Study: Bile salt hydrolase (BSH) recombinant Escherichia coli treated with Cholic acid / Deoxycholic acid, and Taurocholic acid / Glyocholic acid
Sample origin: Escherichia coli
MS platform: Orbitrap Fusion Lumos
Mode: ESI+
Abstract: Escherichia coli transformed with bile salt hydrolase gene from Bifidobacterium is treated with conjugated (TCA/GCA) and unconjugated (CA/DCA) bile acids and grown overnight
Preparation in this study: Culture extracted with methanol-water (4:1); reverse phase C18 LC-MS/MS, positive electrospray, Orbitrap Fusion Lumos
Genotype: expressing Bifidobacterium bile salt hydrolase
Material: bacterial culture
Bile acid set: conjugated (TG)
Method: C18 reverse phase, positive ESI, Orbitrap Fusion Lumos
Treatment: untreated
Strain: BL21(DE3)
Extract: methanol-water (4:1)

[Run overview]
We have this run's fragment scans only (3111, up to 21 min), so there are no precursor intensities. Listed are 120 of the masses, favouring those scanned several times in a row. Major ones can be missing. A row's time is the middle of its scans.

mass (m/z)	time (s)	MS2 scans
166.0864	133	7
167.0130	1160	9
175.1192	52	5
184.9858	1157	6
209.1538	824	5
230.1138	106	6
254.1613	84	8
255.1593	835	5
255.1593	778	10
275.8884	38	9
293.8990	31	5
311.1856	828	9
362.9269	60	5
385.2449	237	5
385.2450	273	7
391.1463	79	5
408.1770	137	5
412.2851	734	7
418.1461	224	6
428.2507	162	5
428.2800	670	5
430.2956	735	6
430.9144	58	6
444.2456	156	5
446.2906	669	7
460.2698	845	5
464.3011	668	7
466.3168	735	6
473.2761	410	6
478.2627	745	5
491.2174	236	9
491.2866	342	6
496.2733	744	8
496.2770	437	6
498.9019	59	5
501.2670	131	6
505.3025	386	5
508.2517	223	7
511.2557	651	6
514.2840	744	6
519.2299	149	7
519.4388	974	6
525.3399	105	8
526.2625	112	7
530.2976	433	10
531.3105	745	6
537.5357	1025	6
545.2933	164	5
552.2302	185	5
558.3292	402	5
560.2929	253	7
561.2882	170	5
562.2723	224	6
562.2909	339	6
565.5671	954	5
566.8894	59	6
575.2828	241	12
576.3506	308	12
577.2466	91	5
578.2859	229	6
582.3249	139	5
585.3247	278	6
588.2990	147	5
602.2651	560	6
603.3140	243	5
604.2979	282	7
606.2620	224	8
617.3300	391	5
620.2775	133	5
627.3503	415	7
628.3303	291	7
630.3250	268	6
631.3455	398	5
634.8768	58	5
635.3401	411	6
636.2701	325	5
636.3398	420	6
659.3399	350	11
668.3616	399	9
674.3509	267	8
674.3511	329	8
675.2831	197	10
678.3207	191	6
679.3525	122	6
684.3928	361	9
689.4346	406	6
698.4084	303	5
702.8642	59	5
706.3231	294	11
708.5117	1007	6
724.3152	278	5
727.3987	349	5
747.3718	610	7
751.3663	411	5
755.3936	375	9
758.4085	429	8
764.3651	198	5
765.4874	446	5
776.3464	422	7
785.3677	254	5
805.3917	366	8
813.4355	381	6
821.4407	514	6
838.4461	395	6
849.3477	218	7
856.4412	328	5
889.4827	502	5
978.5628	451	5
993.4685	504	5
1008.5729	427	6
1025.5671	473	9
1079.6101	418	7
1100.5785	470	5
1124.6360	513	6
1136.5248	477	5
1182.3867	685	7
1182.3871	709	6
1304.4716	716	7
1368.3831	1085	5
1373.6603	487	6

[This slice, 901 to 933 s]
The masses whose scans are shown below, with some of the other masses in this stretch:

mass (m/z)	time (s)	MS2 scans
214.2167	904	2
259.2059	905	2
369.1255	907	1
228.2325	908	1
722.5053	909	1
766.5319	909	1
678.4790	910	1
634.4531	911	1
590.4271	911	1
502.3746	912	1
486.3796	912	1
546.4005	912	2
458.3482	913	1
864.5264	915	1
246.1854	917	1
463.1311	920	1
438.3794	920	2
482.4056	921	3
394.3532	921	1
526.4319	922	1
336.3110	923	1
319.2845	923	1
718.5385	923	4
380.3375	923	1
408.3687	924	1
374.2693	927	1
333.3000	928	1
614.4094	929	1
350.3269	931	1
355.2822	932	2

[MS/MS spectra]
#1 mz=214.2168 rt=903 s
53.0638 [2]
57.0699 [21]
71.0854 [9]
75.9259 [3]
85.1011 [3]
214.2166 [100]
Composition C13H28NO+; not identified further.
Peak formulas, by exact mass:
214.2166: C13H28NO+ (precursor)
85.1011: C6H13+
71.0854: C5H11+
57.0699: C4H9+

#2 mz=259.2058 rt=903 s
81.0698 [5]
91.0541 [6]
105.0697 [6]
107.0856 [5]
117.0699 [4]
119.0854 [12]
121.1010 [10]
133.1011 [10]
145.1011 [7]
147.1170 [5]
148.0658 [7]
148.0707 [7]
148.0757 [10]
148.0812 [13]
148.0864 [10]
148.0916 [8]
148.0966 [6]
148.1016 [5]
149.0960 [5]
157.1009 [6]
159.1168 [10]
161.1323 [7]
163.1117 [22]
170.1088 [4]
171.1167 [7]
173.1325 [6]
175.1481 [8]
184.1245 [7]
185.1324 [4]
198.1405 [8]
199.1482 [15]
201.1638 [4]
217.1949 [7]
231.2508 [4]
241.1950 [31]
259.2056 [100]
Composition C18H27O+; not identified further.
Peak formulas, by exact mass:
259.2056: C18H27O+ (precursor)
241.1950: C18H25+ loss of H2O
217.1949: C16H25+ loss of C2H2O
201.1638: C15H21+ loss of C3H6O
199.1482: C15H19+ loss of C3H8O
198.1405: C15H18+•
185.1324: C14H17+ loss of C4H10O
184.1245: C14H16+•
175.1481: C13H19+ loss of C5H8O
173.1325: C13H17+ loss of C5H10O
171.1167: C13H15+ loss of C5H12O
170.1088: C13H14+•
163.1117: C11H15O+ loss of C7H12
161.1323: C12H17+ loss of C6H10O
159.1168: C12H15+
157.1009: C12H13+
149.0960: C10H13O+
147.1170: C11H15+
145.1011: C11H13+
133.1011: C10H13+
121.1010: C9H13+
119.0854: C9H11+
117.0699: C9H9+
107.0856: C8H11+
105.0697: C8H9+
91.0541: C7H7+
81.0698: C6H9+

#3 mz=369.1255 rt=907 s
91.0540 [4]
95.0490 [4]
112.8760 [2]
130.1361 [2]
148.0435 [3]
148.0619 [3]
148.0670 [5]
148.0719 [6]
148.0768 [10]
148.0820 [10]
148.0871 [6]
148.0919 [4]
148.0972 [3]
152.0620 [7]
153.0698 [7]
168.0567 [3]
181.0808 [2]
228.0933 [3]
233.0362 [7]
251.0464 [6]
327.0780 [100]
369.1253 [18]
Likely formula C21H21O4P ([M+H]+, ion C21H22O4P+). Class: Organic phosphoric acids and derivatives.
Peak formulas, by exact mass:
369.1253: C21H22O4P+ (precursor)
327.0780: C18H16O4P+ loss of C3H6
251.0464: C12H12O4P+
233.0362: C12H10O3P+
153.0698: C12H9+
95.0490: C6H7O+
91.0540: C7H7+

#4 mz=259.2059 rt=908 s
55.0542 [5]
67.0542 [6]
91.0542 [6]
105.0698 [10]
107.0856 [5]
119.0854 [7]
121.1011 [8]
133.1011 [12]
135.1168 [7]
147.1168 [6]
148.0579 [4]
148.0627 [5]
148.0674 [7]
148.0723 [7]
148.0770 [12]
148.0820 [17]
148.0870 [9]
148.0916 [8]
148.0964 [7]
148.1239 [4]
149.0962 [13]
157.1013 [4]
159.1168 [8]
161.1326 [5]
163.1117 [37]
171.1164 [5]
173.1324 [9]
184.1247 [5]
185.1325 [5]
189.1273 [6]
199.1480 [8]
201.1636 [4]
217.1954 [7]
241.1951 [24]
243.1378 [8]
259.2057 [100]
Composition C18H27O+; not identified further.
Peak formulas, by exact mass:
259.2057: C18H27O+ (precursor)
241.1951: C18H25+ loss of H2O
217.1954: C16H25+ loss of C2H2O
201.1636: C15H21+ loss of C3H6O
199.1480: C15H19+ loss of C3H8O
189.1273: C13H17O+ loss of C5H10
185.1325: C14H17+ loss of C4H10O
184.1247: C14H16+•
173.1324: C13H17+ loss of C5H10O
171.1164: C13H15+ loss of C5H12O
163.1117: C11H15O+ loss of C7H12
161.1326: C12H17+ loss of C6H10O
159.1168: C12H15+
157.1013: C12H13+
149.0962: C10H13O+
148.1239: C11H16+•
147.1168: C11H15+
135.1168: C10H15+
133.1011: C10H13+
121.1011: C9H13+
119.0854: C9H11+
107.0856: C8H11+
105.0698: C8H9+
91.0542: C7H7+
67.0542: C5H7+
55.0542: C4H7+

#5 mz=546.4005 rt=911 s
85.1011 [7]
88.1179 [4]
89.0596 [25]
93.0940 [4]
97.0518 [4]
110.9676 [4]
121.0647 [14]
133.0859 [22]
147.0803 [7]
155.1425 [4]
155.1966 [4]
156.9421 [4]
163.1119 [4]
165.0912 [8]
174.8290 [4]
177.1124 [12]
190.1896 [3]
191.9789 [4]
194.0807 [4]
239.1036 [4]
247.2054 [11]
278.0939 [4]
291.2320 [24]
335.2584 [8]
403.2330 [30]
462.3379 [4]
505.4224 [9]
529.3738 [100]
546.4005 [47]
Likely formula C29H52O8 ([M+NH4]+, ion C29H56NO8+). Class: Benzene and substituted derivatives.
Peak formulas, by exact mass:
546.4005: C29H56NO8+ (precursor)
529.3738: C29H53O8+ loss of NH3
403.2330: C20H35O8+
291.2320: C19H31O2+
247.2054: C17H27O+
194.0807: C10H12NO3+
165.0912: C10H13O2+
147.0803: C10H11O+
121.0647: C8H9O+
85.1011: C6H13+
Ranked candidates for C29H52O8 [M+NH4]+:
CCCCCCC(C)(C)c1ccc(OCCOCCOCCOCCOCCOCCOCCO)cc1 31%
CCCCCCCCCc1ccc(OCCOCCOCCOCCOCCOCCOCCO)cc1 15%
CCC(C)CCC(CC)c1ccc(OCCOCCOCCOCCOCCOCCOCCO)cc1 5%
CC(C)CCCCCCc1ccc(OCCOCCOCCOCCOCCOCCOCCO)cc1 4%
something else 45%

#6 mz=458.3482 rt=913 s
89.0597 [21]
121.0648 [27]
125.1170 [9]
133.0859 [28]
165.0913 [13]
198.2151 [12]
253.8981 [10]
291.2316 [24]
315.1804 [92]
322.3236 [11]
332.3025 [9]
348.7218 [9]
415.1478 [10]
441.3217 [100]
Likely formula C25H44O6 ([M+NH4]+, ion C25H48NO6+).
Peak formulas, by exact mass:
441.3217: C25H45O6+ loss of NH3
315.1804: C16H27O6+
165.0913: C10H13O2+
121.0648: C8H9O+
Ranked candidates for C25H44O6 [M+NH4]+:
CCCCCCC(C)(C)c1ccc(OCCOCCOCCOCCOCCO)cc1 50%
CCCCCCCCCc1ccc(OCCOCCOCCOCCOCCO)cc1 6%
CCC(C)CCC(CC)c1ccc(OCCOCCOCCOCCOCCO)cc1 4%
CCCCCC(C)(CC)c1ccc(OCCOCCOCCOCCOCCO)cc1 4%
something else 36%

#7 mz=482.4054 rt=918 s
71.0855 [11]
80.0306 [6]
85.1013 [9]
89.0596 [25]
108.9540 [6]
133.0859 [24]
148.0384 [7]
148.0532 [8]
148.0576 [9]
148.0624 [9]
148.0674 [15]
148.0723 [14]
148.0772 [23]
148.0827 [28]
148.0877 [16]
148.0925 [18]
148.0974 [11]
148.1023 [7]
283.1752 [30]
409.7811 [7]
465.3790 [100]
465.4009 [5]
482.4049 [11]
Likely formula C25H52O7 ([M+NH4]+, ion C25H56NO7+). This scan alone may not settle the call.
Peak formulas, by exact mass:
482.4049: C25H56NO7+ (precursor)
465.3790: C25H53O7+ loss of NH3
283.1752: C12H27O7+
85.1013: C6H13+
71.0855: C5H11+
Ranked candidates for C25H52O7 [M+NH4]+:
CCCCCCCCCCCCCOCCOCCOCCOCCOCCOCCO 27%
CC(C)CCCCCCCCCCOCCOCCOCCOCCOCCOCCO 12%
something else 61%

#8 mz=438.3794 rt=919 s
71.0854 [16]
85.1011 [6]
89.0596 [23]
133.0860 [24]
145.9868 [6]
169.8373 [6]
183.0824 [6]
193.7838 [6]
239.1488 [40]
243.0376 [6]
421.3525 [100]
Likely formula C23H48O6 ([M+NH4]+, ion C23H52NO6+). Class: Organooxygen compounds.
Peak formulas, by exact mass:
421.3525: C23H49O6+ loss of NH3
239.1488: C10H23O6+
85.1011: C6H13+
71.0854: C5H11+
Ranked candidates for C23H48O6 [M+NH4]+:
2-[2-[2-[2-(2-tridecoxyethoxy)ethoxy]ethoxy]ethoxy]ethanol, CCCCCCCCCCCCCOCCOCCOCCOCCOCCO 13%
CC(C)CCCCCCCCCCOCCOCCOCCOCCOCCO 9%
CCCCCCCCCCC(C)COCCOCCOCCOCCOCCO (in silico) 3%
something else 75%

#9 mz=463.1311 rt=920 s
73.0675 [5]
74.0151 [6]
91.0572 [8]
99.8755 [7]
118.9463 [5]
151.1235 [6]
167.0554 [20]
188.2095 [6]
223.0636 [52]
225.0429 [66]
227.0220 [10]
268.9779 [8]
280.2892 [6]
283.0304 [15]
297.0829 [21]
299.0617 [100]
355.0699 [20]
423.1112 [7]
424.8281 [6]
Reads as siloxane background ion.

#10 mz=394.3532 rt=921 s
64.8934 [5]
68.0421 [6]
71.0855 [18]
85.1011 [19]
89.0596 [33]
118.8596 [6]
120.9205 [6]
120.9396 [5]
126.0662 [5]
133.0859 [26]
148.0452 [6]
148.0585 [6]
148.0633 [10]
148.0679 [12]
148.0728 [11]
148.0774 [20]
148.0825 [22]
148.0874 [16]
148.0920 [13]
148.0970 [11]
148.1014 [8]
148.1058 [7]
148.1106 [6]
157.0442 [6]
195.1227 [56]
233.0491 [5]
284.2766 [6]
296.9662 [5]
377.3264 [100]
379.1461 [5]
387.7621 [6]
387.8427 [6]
Likely formula C21H44O5 ([M+NH4]+, ion C21H48NO5+).
Peak formulas, by exact mass:
377.3264: C21H45O5+ loss of NH3
195.1227: C8H19O5+
85.1011: C6H13+
71.0855: C5H11+
Ranked candidates for C21H44O5 [M+NH4]+:
2-[2-[2-(2-tridecoxyethoxy)ethoxy]ethoxy]ethanol, CCCCCCCCCCCCCOCCOCCOCCOCCO 33%
2-[2-[2-[2-(11-methyldodecoxy)ethoxy]ethoxy]ethoxy]ethanol, CC(C)CCCCCCCCCCOCCOCCOCCOCCO 6%
something else 61%

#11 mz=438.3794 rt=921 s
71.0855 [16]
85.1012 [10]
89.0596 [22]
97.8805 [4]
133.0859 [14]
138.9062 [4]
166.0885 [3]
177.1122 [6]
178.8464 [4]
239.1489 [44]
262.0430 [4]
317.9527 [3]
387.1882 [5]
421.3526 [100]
Likely formula C23H48O6 ([M+NH4]+, ion C23H52NO6+).
Peak formulas, by exact mass:
421.3526: C23H49O6+ loss of NH3
239.1489: C10H23O6+
85.1012: C6H13+
71.0855: C5H11+
Ranked candidates for C23H48O6 [M+NH4]+:
2-[2-[2-[2-(2-tridecoxyethoxy)ethoxy]ethoxy]ethoxy]ethanol, CCCCCCCCCCCCCOCCOCCOCCOCCOCCO 13%
CC(C)CCCCCCCCCCOCCOCCOCCOCCOCCO 9%
CCCCCCCCCCC(C)COCCOCCOCCOCCOCCO (in silico) 3%
something else 75%

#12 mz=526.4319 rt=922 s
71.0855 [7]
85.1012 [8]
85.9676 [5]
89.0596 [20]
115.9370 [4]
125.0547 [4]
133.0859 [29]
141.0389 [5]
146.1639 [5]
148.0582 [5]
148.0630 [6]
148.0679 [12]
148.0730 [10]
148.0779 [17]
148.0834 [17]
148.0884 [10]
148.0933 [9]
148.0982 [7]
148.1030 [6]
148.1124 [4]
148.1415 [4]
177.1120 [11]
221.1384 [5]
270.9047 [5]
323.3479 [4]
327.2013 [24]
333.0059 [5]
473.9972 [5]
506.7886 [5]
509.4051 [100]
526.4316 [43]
Likely formula C27H56O8 ([M+NH4]+, ion C27H60NO8+).
Peak formulas, by exact mass:
526.4316: C27H60NO8+ (precursor)
509.4051: C27H57O8+ loss of NH3
327.2013: C14H31O8+
141.0389: C3H9O6+
85.1012: C6H13+
71.0855: C5H11+
Ranked candidates for C27H56O8 [M+NH4]+:
CCCCCCCCCCCCCOCCOCCOCCOCCOCCOCCOCCO 31%
CC(C)CCCCCCCCCCOCCOCCOCCOCCOCCOCCOCCO 8%
something else 61%

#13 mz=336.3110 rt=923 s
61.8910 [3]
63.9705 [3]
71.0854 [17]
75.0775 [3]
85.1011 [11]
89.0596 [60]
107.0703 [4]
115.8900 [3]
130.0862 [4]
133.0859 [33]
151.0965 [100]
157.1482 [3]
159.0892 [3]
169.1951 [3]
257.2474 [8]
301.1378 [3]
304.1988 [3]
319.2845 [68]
Likely Triethylene Glycol Monododecyl Ether, CCCCCCCCCCCCOCCOCCOCCO or a close isomer (C18H38O4, [M+NH4]+).
Peak formulas, by exact mass:
319.2845: C18H39O4+ loss of NH3
257.2474: C16H33O2+
151.0965: C6H15O4+
85.1011: C6H13+
71.0854: C5H11+

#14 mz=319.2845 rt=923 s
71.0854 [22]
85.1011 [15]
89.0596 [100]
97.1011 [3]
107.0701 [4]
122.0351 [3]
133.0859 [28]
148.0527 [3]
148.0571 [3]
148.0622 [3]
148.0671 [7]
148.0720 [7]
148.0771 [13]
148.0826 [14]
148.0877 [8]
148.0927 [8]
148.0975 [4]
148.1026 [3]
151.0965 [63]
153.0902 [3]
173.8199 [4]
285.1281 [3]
Comes out with scan 13, and the two masses fit one molecule, C18H38O4, as [M+NH4]+ there and [M+H]+ here. So this ion is probably C18H39O4+.
Peak formulas, by exact mass:
151.0965: C6H15O4+
107.0701: C4H11O3+
85.1011: C6H13+
71.0854: C5H11+

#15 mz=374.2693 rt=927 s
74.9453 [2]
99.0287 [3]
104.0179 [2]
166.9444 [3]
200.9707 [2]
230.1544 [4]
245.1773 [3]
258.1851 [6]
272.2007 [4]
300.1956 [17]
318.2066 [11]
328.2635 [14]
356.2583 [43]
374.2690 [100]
Likely formula C23H35NO3 ([M+H]+, ion C23H36NO3+).
Peak formulas, by exact mass:
374.2690: C23H36NO3+ (precursor)
356.2583: C23H34NO2+ loss of H2O
328.2635: C22H34NO+ loss of CH2O2
318.2066: C19H28NO3+ loss of C4H8
300.1956: C19H26NO2+ loss of C4H10O
272.2007: C18H26NO+
258.1851: C17H24NO+
230.1544: C15H20NO+

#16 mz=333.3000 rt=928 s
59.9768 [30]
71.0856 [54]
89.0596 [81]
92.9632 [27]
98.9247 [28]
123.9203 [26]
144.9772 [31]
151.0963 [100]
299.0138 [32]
Tentatively 2-[2-(2-tridecoxyethoxy)ethoxy]ethanol, CCCCCCCCCCCCCOCCOCCOCCO or a related isomer (C19H40O4, [M+H]+).
Peak formulas, by exact mass:
151.0963: C6H15O4+
71.0856: C5H11+

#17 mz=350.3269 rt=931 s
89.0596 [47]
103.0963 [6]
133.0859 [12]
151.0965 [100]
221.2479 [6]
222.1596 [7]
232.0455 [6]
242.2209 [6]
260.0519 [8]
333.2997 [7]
Appears at about the same time as scan 16, and together they fit one molecule, C19H40O4, as [M+H]+ there and [M+NH4]+ here. That would make the ion C19H44NO4+.
Peak formulas, by exact mass:
333.2997: C19H41O4+ loss of NH3
151.0965: C6H15O4+
Ranked candidates for C19H40O4 [M+NH4]+:
2-[2-(2-tridecoxyethoxy)ethoxy]ethanol, CCCCCCCCCCCCCOCCOCCOCCO 50%
something else 50%

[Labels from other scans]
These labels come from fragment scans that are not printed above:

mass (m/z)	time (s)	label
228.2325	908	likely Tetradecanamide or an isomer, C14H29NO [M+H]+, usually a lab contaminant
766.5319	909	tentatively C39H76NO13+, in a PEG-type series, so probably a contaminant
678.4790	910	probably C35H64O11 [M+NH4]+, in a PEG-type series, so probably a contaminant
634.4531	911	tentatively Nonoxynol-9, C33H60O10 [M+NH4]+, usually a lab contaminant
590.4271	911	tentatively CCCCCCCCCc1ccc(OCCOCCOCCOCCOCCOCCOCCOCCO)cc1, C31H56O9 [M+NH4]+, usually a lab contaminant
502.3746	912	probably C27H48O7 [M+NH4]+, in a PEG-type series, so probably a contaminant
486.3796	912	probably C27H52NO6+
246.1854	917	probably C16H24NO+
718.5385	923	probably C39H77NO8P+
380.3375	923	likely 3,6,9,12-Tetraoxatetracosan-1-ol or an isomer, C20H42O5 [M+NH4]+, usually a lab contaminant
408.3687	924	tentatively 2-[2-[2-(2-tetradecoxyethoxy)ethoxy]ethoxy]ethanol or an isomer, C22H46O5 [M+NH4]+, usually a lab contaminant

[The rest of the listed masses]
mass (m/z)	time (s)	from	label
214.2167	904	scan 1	C13H28NO+
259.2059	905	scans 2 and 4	C18H27O+
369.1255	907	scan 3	probably C21H21O4P [M+H]+
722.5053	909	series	likely a PEG-type polymer or detergent, one of a series with steps of C2H4O
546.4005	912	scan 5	probably C29H52O8 [M+NH4]+, in a PEG-type series, so probably a contaminant
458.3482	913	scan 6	probably C25H44O6 [M+NH4]+, in a PEG-type series, so probably a contaminant
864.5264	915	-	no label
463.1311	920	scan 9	probably a siloxane background ion
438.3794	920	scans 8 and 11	probably C23H48O6 [M+NH4]+, in a PEG-type series, so probably a contaminant
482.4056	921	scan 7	probably C25H52O7 [M+NH4]+, in a PEG-type series, so probably a contaminant
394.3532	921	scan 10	probably C21H44O5 [M+NH4]+, in a PEG-type series, so probably a contaminant
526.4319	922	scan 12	probably C27H56O8 [M+NH4]+, in a PEG-type series, so probably a contaminant
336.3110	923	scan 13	likely Triethylene Glycol Monododecyl Ether or an isomer, C18H38O4 [M+NH4]+, usually a lab contaminant
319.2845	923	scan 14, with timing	probably [M+H]+ of the molecule that gives 336.3110 (likely Triethylene Glycol Monododecyl Ether or an isomer), usually a lab contaminant
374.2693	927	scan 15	probably C23H35NO3 [M+H]+
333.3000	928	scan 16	tentatively 2-[2-(2-tridecoxyethoxy)ethoxy]ethanol or an isomer, C19H40O4 [M+H]+, usually a lab contaminant
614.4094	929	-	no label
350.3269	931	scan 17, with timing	probably [M+NH4]+ of the molecule that gives 333.3000 (tentatively 2-[2-(2-tridecoxyethoxy)ethoxy]ethanol or an isomer), usually a lab contaminant
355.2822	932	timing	probably [M+Na]+ of the molecule that gives 333.3000 (tentatively 2-[2-(2-tridecoxyethoxy)ethoxy]ethanol or an isomer), usually a lab contaminant

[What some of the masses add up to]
- At 923 s, 2 masses probably come from one molecule, likely Triethylene Glycol Monododecyl Ether or an isomer (C18H38O4), usually a lab contaminant: 336.3110 [M+NH4]+ and 319.2845 [M+H]+.
- At 928 s, 3 masses probably come from one molecule, tentatively 2-[2-(2-tridecoxyethoxy)ethoxy]ethanol or an isomer (C19H40O4), usually a lab contaminant: 333.3000 [M+H]+, 355.2822 [M+Na]+ and 350.3269 [M+NH4]+.